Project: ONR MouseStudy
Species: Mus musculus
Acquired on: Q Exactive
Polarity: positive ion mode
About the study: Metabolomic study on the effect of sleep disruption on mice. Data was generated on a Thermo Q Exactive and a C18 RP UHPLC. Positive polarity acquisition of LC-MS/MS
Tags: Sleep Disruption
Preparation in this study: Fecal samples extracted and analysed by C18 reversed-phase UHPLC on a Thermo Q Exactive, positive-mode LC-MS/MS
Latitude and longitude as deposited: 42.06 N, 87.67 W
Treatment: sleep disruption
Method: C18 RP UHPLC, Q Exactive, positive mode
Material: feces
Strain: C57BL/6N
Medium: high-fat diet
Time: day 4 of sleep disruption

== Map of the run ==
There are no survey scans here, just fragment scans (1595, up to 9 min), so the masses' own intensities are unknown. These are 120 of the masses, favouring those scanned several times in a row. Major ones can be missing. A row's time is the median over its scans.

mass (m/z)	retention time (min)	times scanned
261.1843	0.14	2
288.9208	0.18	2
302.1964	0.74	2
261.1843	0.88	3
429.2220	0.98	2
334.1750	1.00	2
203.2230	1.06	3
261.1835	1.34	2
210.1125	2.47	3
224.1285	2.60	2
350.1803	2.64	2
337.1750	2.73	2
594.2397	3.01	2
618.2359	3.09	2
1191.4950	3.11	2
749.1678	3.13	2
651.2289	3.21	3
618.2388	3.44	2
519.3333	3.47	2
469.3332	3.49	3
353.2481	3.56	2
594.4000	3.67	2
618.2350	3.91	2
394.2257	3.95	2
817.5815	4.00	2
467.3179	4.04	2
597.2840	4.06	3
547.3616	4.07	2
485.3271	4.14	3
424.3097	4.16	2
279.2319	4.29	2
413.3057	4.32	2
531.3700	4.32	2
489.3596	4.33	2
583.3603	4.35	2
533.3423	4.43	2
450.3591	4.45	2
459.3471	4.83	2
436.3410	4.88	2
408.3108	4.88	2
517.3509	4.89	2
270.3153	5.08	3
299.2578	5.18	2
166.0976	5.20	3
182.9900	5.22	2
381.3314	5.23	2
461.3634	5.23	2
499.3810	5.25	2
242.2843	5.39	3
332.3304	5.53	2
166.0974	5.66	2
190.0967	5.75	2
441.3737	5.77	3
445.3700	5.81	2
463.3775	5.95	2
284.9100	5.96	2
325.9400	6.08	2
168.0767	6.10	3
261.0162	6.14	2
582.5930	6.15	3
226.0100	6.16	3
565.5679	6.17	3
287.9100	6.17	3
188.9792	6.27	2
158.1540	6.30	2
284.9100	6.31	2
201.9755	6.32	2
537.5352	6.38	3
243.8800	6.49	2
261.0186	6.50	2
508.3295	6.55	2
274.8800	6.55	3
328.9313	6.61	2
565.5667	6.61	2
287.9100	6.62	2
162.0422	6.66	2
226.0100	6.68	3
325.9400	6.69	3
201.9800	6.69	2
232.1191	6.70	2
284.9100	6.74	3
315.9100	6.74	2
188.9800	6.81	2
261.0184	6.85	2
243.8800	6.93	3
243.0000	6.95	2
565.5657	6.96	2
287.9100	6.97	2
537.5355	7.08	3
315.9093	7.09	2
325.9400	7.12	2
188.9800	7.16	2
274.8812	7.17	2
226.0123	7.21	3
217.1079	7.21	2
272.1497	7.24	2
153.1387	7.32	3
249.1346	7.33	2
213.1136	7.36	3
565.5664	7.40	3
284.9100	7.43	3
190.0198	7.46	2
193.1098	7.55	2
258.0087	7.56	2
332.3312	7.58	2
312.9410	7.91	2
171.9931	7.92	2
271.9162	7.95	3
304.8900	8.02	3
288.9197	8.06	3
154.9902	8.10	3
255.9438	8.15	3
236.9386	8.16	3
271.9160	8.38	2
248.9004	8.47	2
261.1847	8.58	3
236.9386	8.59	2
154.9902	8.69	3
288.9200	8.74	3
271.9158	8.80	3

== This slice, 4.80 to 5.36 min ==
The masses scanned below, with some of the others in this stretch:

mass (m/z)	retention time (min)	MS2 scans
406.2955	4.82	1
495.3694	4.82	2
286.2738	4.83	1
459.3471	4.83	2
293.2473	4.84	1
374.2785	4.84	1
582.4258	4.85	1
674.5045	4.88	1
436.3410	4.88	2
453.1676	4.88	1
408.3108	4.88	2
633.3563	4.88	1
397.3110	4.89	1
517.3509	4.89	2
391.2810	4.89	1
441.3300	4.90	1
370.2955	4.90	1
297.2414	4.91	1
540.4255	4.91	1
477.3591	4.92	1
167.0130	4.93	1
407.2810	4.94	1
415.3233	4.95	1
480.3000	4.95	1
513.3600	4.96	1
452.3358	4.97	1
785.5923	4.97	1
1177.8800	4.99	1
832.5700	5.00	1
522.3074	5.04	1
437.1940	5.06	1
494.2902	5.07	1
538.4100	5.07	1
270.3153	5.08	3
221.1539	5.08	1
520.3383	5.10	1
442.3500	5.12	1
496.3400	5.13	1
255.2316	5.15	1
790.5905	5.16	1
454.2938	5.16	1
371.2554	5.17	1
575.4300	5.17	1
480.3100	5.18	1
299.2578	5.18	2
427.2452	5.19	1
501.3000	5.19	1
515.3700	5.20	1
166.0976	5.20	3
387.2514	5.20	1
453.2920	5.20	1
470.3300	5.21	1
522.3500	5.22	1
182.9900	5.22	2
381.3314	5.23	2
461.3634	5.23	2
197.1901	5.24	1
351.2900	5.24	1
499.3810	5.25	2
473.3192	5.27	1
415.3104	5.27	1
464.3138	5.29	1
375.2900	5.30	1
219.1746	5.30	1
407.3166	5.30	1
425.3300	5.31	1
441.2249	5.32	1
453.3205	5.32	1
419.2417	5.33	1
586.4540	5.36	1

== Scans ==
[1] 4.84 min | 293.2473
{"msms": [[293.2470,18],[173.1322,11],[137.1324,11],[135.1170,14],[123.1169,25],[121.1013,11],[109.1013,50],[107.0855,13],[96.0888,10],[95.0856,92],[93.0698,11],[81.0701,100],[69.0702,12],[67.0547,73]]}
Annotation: Tentatively the lipid FA 18:3 methyl ester (C19H32O2, [M+H]+). Confidence 0.59.
Fragment ions:
  67.0547 C5H7+
  69.0702 C5H9+
  81.0701 C6H9+
  93.0698 C7H9+
  95.0856 C7H11+
  107.0855 C8H11+
  109.1013 C8H13+
  121.1013 C9H13+
  123.1169 C9H15+
  135.1170 C10H15+
  137.1324 C10H17+
  293.2470 C19H33O2+ (precursor)

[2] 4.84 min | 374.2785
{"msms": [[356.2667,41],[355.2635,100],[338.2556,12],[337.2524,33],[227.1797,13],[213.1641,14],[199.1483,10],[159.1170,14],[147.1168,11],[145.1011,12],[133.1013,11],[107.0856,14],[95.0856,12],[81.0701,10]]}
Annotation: Fragments with one fitting formula: 159.1170 C12H15+, 147.1168 C11H15+, 145.1011 C11H13+, 133.1013 C10H13+, 107.0856 C8H11+, 95.0856 C7H11+, 81.0701 C6H9+.

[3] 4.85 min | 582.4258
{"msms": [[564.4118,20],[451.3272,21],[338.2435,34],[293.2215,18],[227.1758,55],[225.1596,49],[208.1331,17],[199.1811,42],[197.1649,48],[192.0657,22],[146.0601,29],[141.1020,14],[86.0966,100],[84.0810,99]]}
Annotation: Tentative composition C30H56N5O6+. Confidence 0.88. Class: Carboxylic acids and derivatives.
Fragment ions:
  84.0810 C5H10N+
  86.0966 C5H12N+
  141.1020 C7H13N2O+
  146.0601 C9H8NO+
  192.0657 C10H10NO3+
  197.1649 C11H21N2O+
  199.1811 C11H23N2O+
  208.1331 C12H18NO2+
  225.1596 C12H21N2O2+
  227.1758 C12H23N2O2+
  293.2215 C17H29N2O2+
  338.2435 C18H32N3O3+
  451.3272 C24H43N4O4+
  564.4118 C30H54N5O5+

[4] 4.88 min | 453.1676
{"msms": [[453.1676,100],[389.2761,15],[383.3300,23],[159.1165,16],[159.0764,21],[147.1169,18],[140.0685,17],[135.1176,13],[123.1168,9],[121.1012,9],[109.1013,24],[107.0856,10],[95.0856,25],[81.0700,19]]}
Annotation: Fragments with one fitting formula: 147.1169 C11H15+, 135.1176 C10H15+, 123.1168 C9H15+, 121.1012 C9H13+, 109.1013 C8H13+, 107.0856 C8H11+, 95.0856 C7H11+, 81.0700 C6H9+.

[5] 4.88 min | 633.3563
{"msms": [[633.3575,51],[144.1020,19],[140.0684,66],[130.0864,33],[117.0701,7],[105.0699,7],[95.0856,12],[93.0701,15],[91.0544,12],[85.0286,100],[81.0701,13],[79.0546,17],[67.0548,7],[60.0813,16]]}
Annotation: Fragments with one fitting formula: 117.0701 C9H9+, 105.0699 C8H9+, 95.0856 C7H11+, 93.0701 C7H9+, 91.0544 C7H7+, 85.0286 C4H5O2+, 81.0701 C6H9+, 79.0546 C6H7+, 67.0548 C5H7+, 60.0813 C3H10N+. Often a marker: 85.0286 (the acylcarnitine marker); isomers are possible.

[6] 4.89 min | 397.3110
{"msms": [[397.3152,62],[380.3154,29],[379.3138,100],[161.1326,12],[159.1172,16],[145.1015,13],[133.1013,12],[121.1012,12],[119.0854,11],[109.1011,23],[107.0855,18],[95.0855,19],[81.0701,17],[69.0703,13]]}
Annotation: Fragments with one fitting formula: 161.1326 C12H17+, 159.1172 C12H15+, 145.1015 C11H13+, 133.1013 C10H13+, 121.1012 C9H13+, 119.0854 C9H11+, 109.1011 C8H13+, 107.0855 C8H11+, 95.0855 C7H11+, 81.0701 C6H9+, 69.0703 C5H9+.

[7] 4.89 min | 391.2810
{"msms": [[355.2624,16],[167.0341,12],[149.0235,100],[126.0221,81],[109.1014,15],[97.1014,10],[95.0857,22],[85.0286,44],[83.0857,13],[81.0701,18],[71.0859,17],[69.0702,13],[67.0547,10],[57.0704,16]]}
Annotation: Tentatively 12-Ketolithocholic acid, CC(CCC(=O)O)C1CCC2C3CCC4CC(O)CCC4(C)C3CC(=O)C12C or a related isomer (C24H38O4, [M+H]+). A better scan would help confirm this. Confidence 0.69.
Fragment ions:
  57.0704 C4H9+
  67.0547 C5H7+
  69.0702 C5H9+
  71.0859 C5H11+
  81.0701 C6H9+
  83.0857 C6H11+
  85.0286 C4H5O2+
  95.0857 C7H11+
  97.1014 C7H13+
  109.1014 C8H13+
  149.0235 C8H5O3+
  167.0341 C8H7O4+
  355.2624 C24H35O2+
Structure candidates for C24H38O4 [M+H]+, most likely first:
  0.30 12-Ketolithocholic acid, CC(CCC(=O)O)C1CCC2C3CCC4CC(O)CCC4(C)C3CC(=O)C12C
  0.05 7beta-Hydroxy-12-oxo-5beta-cholan-24-oic Acid, CC(CCC(=O)O)C1CCC2C3C(O)CC4CCCCC4(C)C3CC(=O)C12C
  0.65 none of these

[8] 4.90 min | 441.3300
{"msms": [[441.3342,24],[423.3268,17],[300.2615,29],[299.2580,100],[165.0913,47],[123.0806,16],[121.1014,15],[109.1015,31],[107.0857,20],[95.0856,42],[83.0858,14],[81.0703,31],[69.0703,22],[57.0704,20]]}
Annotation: Fragments with one fitting formula: 121.1014 C9H13+, 109.1015 C8H13+, 107.0857 C8H11+, 95.0856 C7H11+, 83.0858 C6H11+, 81.0703 C6H9+, 69.0703 C5H9+, 57.0704 C4H9+. Candidate ion formulas, none certain: C24H45N2O5+ 0.12.

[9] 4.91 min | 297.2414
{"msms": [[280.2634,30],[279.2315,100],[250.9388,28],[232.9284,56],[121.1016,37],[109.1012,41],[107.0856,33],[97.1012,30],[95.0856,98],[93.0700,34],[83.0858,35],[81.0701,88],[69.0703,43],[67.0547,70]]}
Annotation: Ion formula C18H33O3+; adduct and structure open. A better scan would help confirm this. Confidence 0.94.
Fragment ions:
  67.0547 C5H7+
  69.0703 C5H9+
  81.0701 C6H9+
  83.0858 C6H11+
  93.0700 C7H9+
  95.0856 C7H11+
  97.1012 C7H13+
  107.0856 C8H11+
  109.1012 C8H13+
  121.1016 C9H13+
  279.2315 C18H31O2+

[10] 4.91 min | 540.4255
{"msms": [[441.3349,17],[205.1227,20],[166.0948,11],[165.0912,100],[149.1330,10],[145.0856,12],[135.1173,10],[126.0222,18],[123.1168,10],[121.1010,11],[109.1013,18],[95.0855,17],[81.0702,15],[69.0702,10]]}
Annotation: Likely formula C31H54O6 ([M+NH4]+, ion C31H58NO6+). A better scan would help confirm this. Confidence 0.80.
Fragment ions:
  69.0702 C5H9+
  81.0702 C6H9+
  95.0855 C7H11+
  109.1013 C8H13+
  121.1010 C9H13+
  123.1168 C9H15+
  135.1173 C10H15+
  145.0856 C7H13O3+
  149.1330 C11H17+
  165.0912 C10H13O2+
  205.1227 C13H17O2+
  441.3349 C29H45O3+

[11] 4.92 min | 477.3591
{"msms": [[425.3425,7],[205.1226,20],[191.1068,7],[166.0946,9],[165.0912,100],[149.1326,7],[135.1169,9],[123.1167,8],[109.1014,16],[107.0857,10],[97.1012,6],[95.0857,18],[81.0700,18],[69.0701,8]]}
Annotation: Likely formula C29H48O5 ([M+H]+, ion C29H49O5+). Confidence 0.86. Class: Prenol lipids.
Fragment ions:
  69.0701 C5H9+
  81.0700 C6H9+
  95.0857 C7H11+
  97.1012 C7H13+
  107.0857 C8H11+
  109.1014 C8H13+
  123.1167 C9H15+
  135.1169 C10H15+
  149.1326 C11H17+
  165.0912 C10H13O2+
  191.1068 C12H15O2+
  205.1226 C13H17O2+

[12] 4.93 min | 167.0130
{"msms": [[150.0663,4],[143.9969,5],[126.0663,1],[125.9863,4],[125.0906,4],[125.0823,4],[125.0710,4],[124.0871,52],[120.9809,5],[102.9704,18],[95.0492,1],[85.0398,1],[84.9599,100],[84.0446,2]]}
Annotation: Reads as calcium adduct ion (CaC5H7N2O2+). Confidence 0.89.

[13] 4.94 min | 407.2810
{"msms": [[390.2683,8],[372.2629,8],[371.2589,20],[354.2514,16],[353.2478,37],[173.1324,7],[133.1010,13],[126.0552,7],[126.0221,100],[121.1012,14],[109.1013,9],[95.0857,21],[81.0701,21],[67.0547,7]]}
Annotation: Likely formula C24H38O5 ([M+H]+, ion C24H39O5+). Confidence 0.93. Class: Steroids and steroid derivatives.
Fragment ions:
  67.0547 C5H7+
  81.0701 C6H9+
  95.0857 C7H11+
  109.1013 C8H13+
  121.1012 C9H13+
  133.1010 C10H13+
  173.1324 C13H17+
  353.2478 C24H33O2+
  371.2589 C24H35O3+

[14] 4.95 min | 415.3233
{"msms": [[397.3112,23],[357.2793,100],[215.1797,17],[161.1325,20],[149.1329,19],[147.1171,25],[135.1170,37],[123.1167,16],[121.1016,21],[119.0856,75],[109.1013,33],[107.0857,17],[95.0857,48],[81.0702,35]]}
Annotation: Tentative composition C27H43O3+. A better scan would help confirm this. Confidence 0.87.
Fragment ions:
  81.0702 C6H9+
  95.0857 C7H11+
  107.0857 C8H11+
  109.1013 C8H13+
  119.0856 C9H11+
  121.1016 C9H13+
  123.1167 C9H15+
  135.1170 C10H15+
  147.1171 C11H15+
  149.1329 C11H17+
  161.1325 C12H17+
  215.1797 C16H23+
  357.2793 C24H37O2+
  397.3112 C27H41O2+

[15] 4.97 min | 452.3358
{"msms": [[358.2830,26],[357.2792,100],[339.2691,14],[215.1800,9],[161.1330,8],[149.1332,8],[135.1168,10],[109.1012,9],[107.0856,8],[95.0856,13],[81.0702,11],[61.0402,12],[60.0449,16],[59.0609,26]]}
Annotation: Likely formula C26H42O5 ([M+NH4]+, ion C26H46NO5+). Confidence 0.91. Class: Steroids and steroid derivatives.
Fragment ions:
  81.0702 C6H9+
  95.0856 C7H11+
  107.0856 C8H11+
  109.1012 C8H13+
  135.1168 C10H15+
  149.1332 C11H17+
  161.1330 C12H17+
  215.1800 C16H23+
  339.2691 C24H35O+
  357.2792 C24H37O2+
Structure candidates for C26H42O5 [M+NH4]+, most likely first:
  0.25 CC(=O)OC1CCC2(C)C(CCC3C2CC(O)C2(C)C(C(C)CCC(=O)O)CCC32)C1
  0.13 CC(=O)OC1CCC2(C)C(C1)CC(O)C1C2CCC2(C)C(C(C)CCC(=O)O)CCC12
  0.13 CC(=O)OC1CC2CC(O)CCC2(C)C2CCC3(C)C(C(C)CCC(=O)O)CCC3C12
  0.07 CC(=O)OC1CC2C(CCC3CC(O)CCC32C)C2CCC(C(C)CCC(=O)O)C12C
  0.42 none of these

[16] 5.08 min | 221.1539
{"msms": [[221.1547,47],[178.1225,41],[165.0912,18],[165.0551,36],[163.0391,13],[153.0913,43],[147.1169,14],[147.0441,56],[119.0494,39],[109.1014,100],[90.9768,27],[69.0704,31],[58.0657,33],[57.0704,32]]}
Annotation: Ion formula C14H21O2+; adduct and structure open. Confidence 1.00.
Fragment ions:
  57.0704 C4H9+
  69.0704 C5H9+
  109.1014 C8H13+
  119.0494 C8H7O+
  147.1169 C11H15+
  153.0913 C9H13O2+
  165.0912 C10H13O2+
  221.1547 C14H21O2+ (precursor)

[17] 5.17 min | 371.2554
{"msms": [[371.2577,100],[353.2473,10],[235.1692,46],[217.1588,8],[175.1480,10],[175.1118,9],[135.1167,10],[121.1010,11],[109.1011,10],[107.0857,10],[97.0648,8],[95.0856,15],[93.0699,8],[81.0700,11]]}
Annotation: [M+H]+ of C24H34O3; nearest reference CC(CCC(=O)O)C1CCC2C3=CC=C4CC(=O)CCC4(C)C3CCC21C, or a close isomer.
Fragment ions:
  95.0856 C7H11+
  97.0648 C6H9O+
  107.0857 C8H11+
  121.1010 C9H13+
  135.1167 C10H15+
  175.1118 C12H15O+
  175.1480 C13H19+
  217.1588 C15H21O+
  235.1692 C15H23O2+
  353.2473 C24H33O2+
  371.2577 C24H35O3+ (precursor)

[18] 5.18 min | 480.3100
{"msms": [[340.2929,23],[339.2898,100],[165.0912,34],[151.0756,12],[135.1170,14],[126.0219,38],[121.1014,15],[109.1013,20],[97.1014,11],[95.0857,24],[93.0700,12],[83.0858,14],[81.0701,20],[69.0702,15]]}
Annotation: lysophosphatidylethanolamine; LPE 18:1; C23H46NO7P; [M+H]+.
Fragment ions:
  69.0702 C5H9+
  81.0701 C6H9+
  83.0858 C6H11+
  93.0700 C7H9+
  95.0857 C7H11+
  97.1014 C7H13+
  109.1013 C8H13+
  121.1014 C9H13+
  135.1170 C10H15+
  151.0756 C9H11O2+
  165.0912 C10H13O2+
  339.2898 C21H39O3+

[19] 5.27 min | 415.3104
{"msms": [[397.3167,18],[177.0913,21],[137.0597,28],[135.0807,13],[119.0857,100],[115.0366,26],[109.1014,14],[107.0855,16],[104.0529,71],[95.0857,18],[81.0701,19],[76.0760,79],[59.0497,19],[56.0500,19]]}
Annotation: Fragments with one fitting formula: 119.0857 C9H11+, 109.1014 C8H13+, 107.0855 C8H11+, 95.0857 C7H11+, 81.0701 C6H9+, 76.0760 C3H10NO+, 59.0497 C3H7O+, 56.0500 C3H6N+.

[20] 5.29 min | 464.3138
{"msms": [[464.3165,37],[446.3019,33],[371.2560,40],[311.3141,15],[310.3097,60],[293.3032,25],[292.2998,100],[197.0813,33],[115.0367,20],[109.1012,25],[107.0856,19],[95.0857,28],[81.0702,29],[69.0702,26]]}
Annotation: Likely formula C23H46NO6P ([M+H]+, ion C23H47NO6P+). Confidence 0.80.
Fragment ions:
  69.0702 C5H9+
  81.0702 C6H9+
  95.0857 C7H11+
  107.0856 C8H11+
  109.1012 C8H13+
  292.2998 C20H38N+
  310.3097 C20H40NO+
  371.2560 C17H40O6P+
  446.3019 C23H45NO5P+
  464.3165 C23H47NO6P+ (precursor)

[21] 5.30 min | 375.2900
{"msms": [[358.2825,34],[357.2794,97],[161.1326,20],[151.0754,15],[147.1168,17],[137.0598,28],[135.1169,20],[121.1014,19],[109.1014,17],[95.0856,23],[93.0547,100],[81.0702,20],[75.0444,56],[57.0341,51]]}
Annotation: Ion formula C24H39O3+; adduct and structure open. Confidence 1.00. Class: Steroids and steroid derivatives.
Fragment ions:
  57.0341 C3H5O+
  75.0444 C3H7O2+
  81.0702 C6H9+
  93.0547 C3H9O3+
  95.0856 C7H11+
  109.1014 C8H13+
  121.1014 C9H13+
  135.1169 C10H15+
  137.0598 C8H9O2+
  147.1168 C11H15+
  151.0754 C9H11O2+
  161.1326 C12H17+
  357.2794 C24H37O2+

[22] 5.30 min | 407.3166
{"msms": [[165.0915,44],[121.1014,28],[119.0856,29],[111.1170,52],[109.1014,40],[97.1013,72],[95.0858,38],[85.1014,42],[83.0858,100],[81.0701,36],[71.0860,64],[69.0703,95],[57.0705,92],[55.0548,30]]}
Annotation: Level 3: related to the [M+H-H2O]+ ion of Radiclonic acid, CCC(C)CC(C)CC(CO)CC(C)C=C(C)C=C(CC(C)C(=O)O)C(=O)O, with +C2H4 (+28.0313 Da). Ion formula C25H43O4+. The scaffold is a hypothesis.
Fragment ions:
  55.0548 C4H7+
  57.0705 C4H9+
  69.0703 C5H9+
  71.0860 C5H11+
  81.0701 C6H9+
  83.0858 C6H11+
  85.1014 C6H13+
  95.0858 C7H11+
  97.1013 C7H13+
  109.1014 C8H13+
  111.1170 C8H15+
  119.0856 C9H11+
  121.1014 C9H13+
  165.0915 C10H13O2+

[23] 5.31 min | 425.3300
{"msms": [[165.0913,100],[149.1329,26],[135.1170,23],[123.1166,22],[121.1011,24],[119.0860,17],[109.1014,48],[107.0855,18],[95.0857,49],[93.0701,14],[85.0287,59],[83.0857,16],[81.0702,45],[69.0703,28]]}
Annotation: Fragments with one fitting formula: 149.1329 C11H17+, 135.1170 C10H15+, 123.1166 C9H15+, 121.1011 C9H13+, 119.0860 C9H11+, 109.1014 C8H13+, 107.0855 C8H11+, 95.0857 C7H11+, 93.0701 C7H9+, 85.0287 C4H5O2+, 83.0857 C6H11+, 81.0702 C6H9+, 69.0703 C5H9+.

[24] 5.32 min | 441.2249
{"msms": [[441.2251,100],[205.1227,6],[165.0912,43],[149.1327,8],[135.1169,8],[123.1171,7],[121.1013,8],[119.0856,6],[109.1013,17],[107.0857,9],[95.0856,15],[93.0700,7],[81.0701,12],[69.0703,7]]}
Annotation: Tentative composition C24H34NaO6+. Confidence 0.53.
Fragment ions:
  69.0703 C5H9+
  81.0701 C6H9+
  93.0700 C7H9+
  95.0856 C7H11+
  107.0857 C8H11+
  109.1013 C8H13+
  119.0856 C9H11+
  121.1013 C9H13+
  123.1171 C9H15+
  135.1169 C10H15+
  149.1327 C11H17+
  165.0912 C10H13O2+
  205.1227 C13H17O2+
  441.2251 C24H34NaO6+ (precursor)

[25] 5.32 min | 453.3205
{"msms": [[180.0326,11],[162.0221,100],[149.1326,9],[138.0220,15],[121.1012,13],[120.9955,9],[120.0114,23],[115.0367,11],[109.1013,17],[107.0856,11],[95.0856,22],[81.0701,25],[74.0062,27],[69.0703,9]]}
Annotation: Tentative composition C24H46NaO6+. A better scan would help confirm this. Much of the strong signal is not assigned to this ion.

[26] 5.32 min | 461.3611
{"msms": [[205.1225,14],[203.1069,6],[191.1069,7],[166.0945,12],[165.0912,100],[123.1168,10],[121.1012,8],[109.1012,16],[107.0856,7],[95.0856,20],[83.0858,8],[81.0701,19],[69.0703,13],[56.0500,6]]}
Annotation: Tentatively 13'-carboxy-alpha-tocopherol, Cc1c(C)c2c(c(C)c1O)CCC(C)(CCCC(C)CCCC(C)CCCC(C)C(=O)O)O2 or a related isomer (C29H48O4, [M+H]+). Confidence 0.52. Class: Prenol lipids.
Fragment ions:
  69.0703 C5H9+
  81.0701 C6H9+
  83.0858 C6H11+
  95.0856 C7H11+
  107.0856 C8H11+
  109.1012 C8H13+
  121.1012 C9H13+
  123.1168 C9H15+
  165.0912 C10H13O2+
  191.1069 C12H15O2+
  203.1069 C13H15O2+
  205.1225 C13H17O2+

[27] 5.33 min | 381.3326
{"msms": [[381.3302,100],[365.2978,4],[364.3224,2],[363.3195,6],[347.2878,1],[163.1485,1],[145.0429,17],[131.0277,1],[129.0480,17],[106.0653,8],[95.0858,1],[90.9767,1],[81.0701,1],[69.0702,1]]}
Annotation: Fragments with one fitting formula: 163.1485 C12H19+, 106.0653 C7H8N+, 95.0858 C7H11+, 81.0701 C6H9+, 69.0702 C5H9+.

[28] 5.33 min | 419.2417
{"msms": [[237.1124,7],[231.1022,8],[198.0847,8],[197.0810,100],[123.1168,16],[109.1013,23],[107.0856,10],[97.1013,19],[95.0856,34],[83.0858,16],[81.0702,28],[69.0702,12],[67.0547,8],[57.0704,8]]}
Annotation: Likely formula C24H34O6 ([M+H]+, ion C24H35O6+). Confidence 0.71. Class: Prenol lipids.
Fragment ions:
  57.0704 C4H9+
  67.0547 C5H7+
  69.0702 C5H9+
  81.0702 C6H9+
  83.0858 C6H11+
  95.0856 C7H11+
  97.1013 C7H13+
  107.0856 C8H11+
  109.1013 C8H13+
  123.1168 C9H15+
  197.0810 C10H13O4+
  231.1022 C14H15O3+
  237.1124 C13H17O4+

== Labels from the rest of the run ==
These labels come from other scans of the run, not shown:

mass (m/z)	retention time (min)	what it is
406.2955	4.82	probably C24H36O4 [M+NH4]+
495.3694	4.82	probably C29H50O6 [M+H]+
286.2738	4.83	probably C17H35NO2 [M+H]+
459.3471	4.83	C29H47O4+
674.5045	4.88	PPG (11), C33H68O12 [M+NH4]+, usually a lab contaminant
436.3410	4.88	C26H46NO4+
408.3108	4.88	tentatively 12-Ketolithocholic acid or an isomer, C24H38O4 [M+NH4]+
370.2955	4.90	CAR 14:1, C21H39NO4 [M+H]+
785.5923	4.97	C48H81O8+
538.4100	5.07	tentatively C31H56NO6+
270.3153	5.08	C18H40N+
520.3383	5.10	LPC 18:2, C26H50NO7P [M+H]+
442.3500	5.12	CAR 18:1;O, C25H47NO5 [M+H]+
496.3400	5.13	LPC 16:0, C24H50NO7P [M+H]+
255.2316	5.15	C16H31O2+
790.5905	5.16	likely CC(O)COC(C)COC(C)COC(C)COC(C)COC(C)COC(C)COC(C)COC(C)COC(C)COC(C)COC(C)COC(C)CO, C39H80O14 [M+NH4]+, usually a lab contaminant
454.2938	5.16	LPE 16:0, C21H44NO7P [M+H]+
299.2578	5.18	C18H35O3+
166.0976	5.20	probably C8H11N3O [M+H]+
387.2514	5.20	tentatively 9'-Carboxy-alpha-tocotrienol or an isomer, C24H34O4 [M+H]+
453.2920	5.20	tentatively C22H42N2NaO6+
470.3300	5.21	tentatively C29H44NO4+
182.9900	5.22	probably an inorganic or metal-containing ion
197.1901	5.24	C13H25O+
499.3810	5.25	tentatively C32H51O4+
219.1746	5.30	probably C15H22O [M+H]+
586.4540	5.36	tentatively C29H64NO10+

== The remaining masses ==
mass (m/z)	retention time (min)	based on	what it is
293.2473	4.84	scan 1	tentatively FA 18:3 methyl ester, C19H32O2 [M+H]+
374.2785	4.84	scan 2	not assigned
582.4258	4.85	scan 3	tentatively C30H56N5O6+
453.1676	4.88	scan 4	not assigned
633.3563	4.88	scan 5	not assigned
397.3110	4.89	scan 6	not assigned
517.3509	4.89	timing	probably [M+Na]+ of the molecule that gives 495.3694 (C29H50O6)
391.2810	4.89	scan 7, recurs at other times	tentatively 12-Ketolithocholic acid or an isomer, C24H38O4 [M+H]+ (perhaps background, or a peak's tail)
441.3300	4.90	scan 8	not assigned
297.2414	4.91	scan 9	probably C18H33O3+
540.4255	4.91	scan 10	probably C31H54O6 [M+NH4]+
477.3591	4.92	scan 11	probably C29H48O5 [M+H]+
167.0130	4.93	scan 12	probably a calcium adduct ion
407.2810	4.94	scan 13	probably C24H38O5 [M+H]+
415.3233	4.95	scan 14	tentatively C27H43O3+
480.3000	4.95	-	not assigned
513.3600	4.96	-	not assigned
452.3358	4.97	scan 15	probably C26H42O5 [M+NH4]+
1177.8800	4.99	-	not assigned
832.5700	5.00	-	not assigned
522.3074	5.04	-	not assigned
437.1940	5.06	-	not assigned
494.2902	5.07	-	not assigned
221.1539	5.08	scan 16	C14H21O2+
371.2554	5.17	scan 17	tentatively CC(CCC(=O)O)C1CCC2C3=CC=C4CC(=O)CCC4(C)C3CCC21C or an isomer, C24H34O3 [M+H]+
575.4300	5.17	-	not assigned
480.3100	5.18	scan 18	LPE 18:1, C23H46NO7P [M+H]+
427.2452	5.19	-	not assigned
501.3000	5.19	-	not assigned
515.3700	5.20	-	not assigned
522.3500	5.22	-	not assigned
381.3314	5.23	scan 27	not assigned
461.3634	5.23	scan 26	tentatively 13'-carboxy-alpha-tocopherol or an isomer, C29H48O4 [M+H]+
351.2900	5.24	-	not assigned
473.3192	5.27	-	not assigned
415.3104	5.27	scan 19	not assigned
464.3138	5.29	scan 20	probably C23H46NO6P [M+H]+
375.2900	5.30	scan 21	C24H39O3+
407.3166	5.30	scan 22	C25H43O4+
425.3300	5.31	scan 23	not assigned
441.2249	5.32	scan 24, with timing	probably [M+Na]+ of the molecule that gives 419.2417 (C24H34O6)
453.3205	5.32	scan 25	tentatively C24H46NaO6+ (the spectrum may be mixed)
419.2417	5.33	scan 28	probably C24H34O6 [M+H]+

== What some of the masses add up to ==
- At 4.82 min, 2 masses probably come from one molecule, C29H50O6: 495.3694 [M+H]+ and 517.3509 [M+Na]+.
- At 5.33 min, 2 masses probably come from one molecule, C24H34O6: 419.2417 [M+H]+ and 441.2249 [M+Na]+.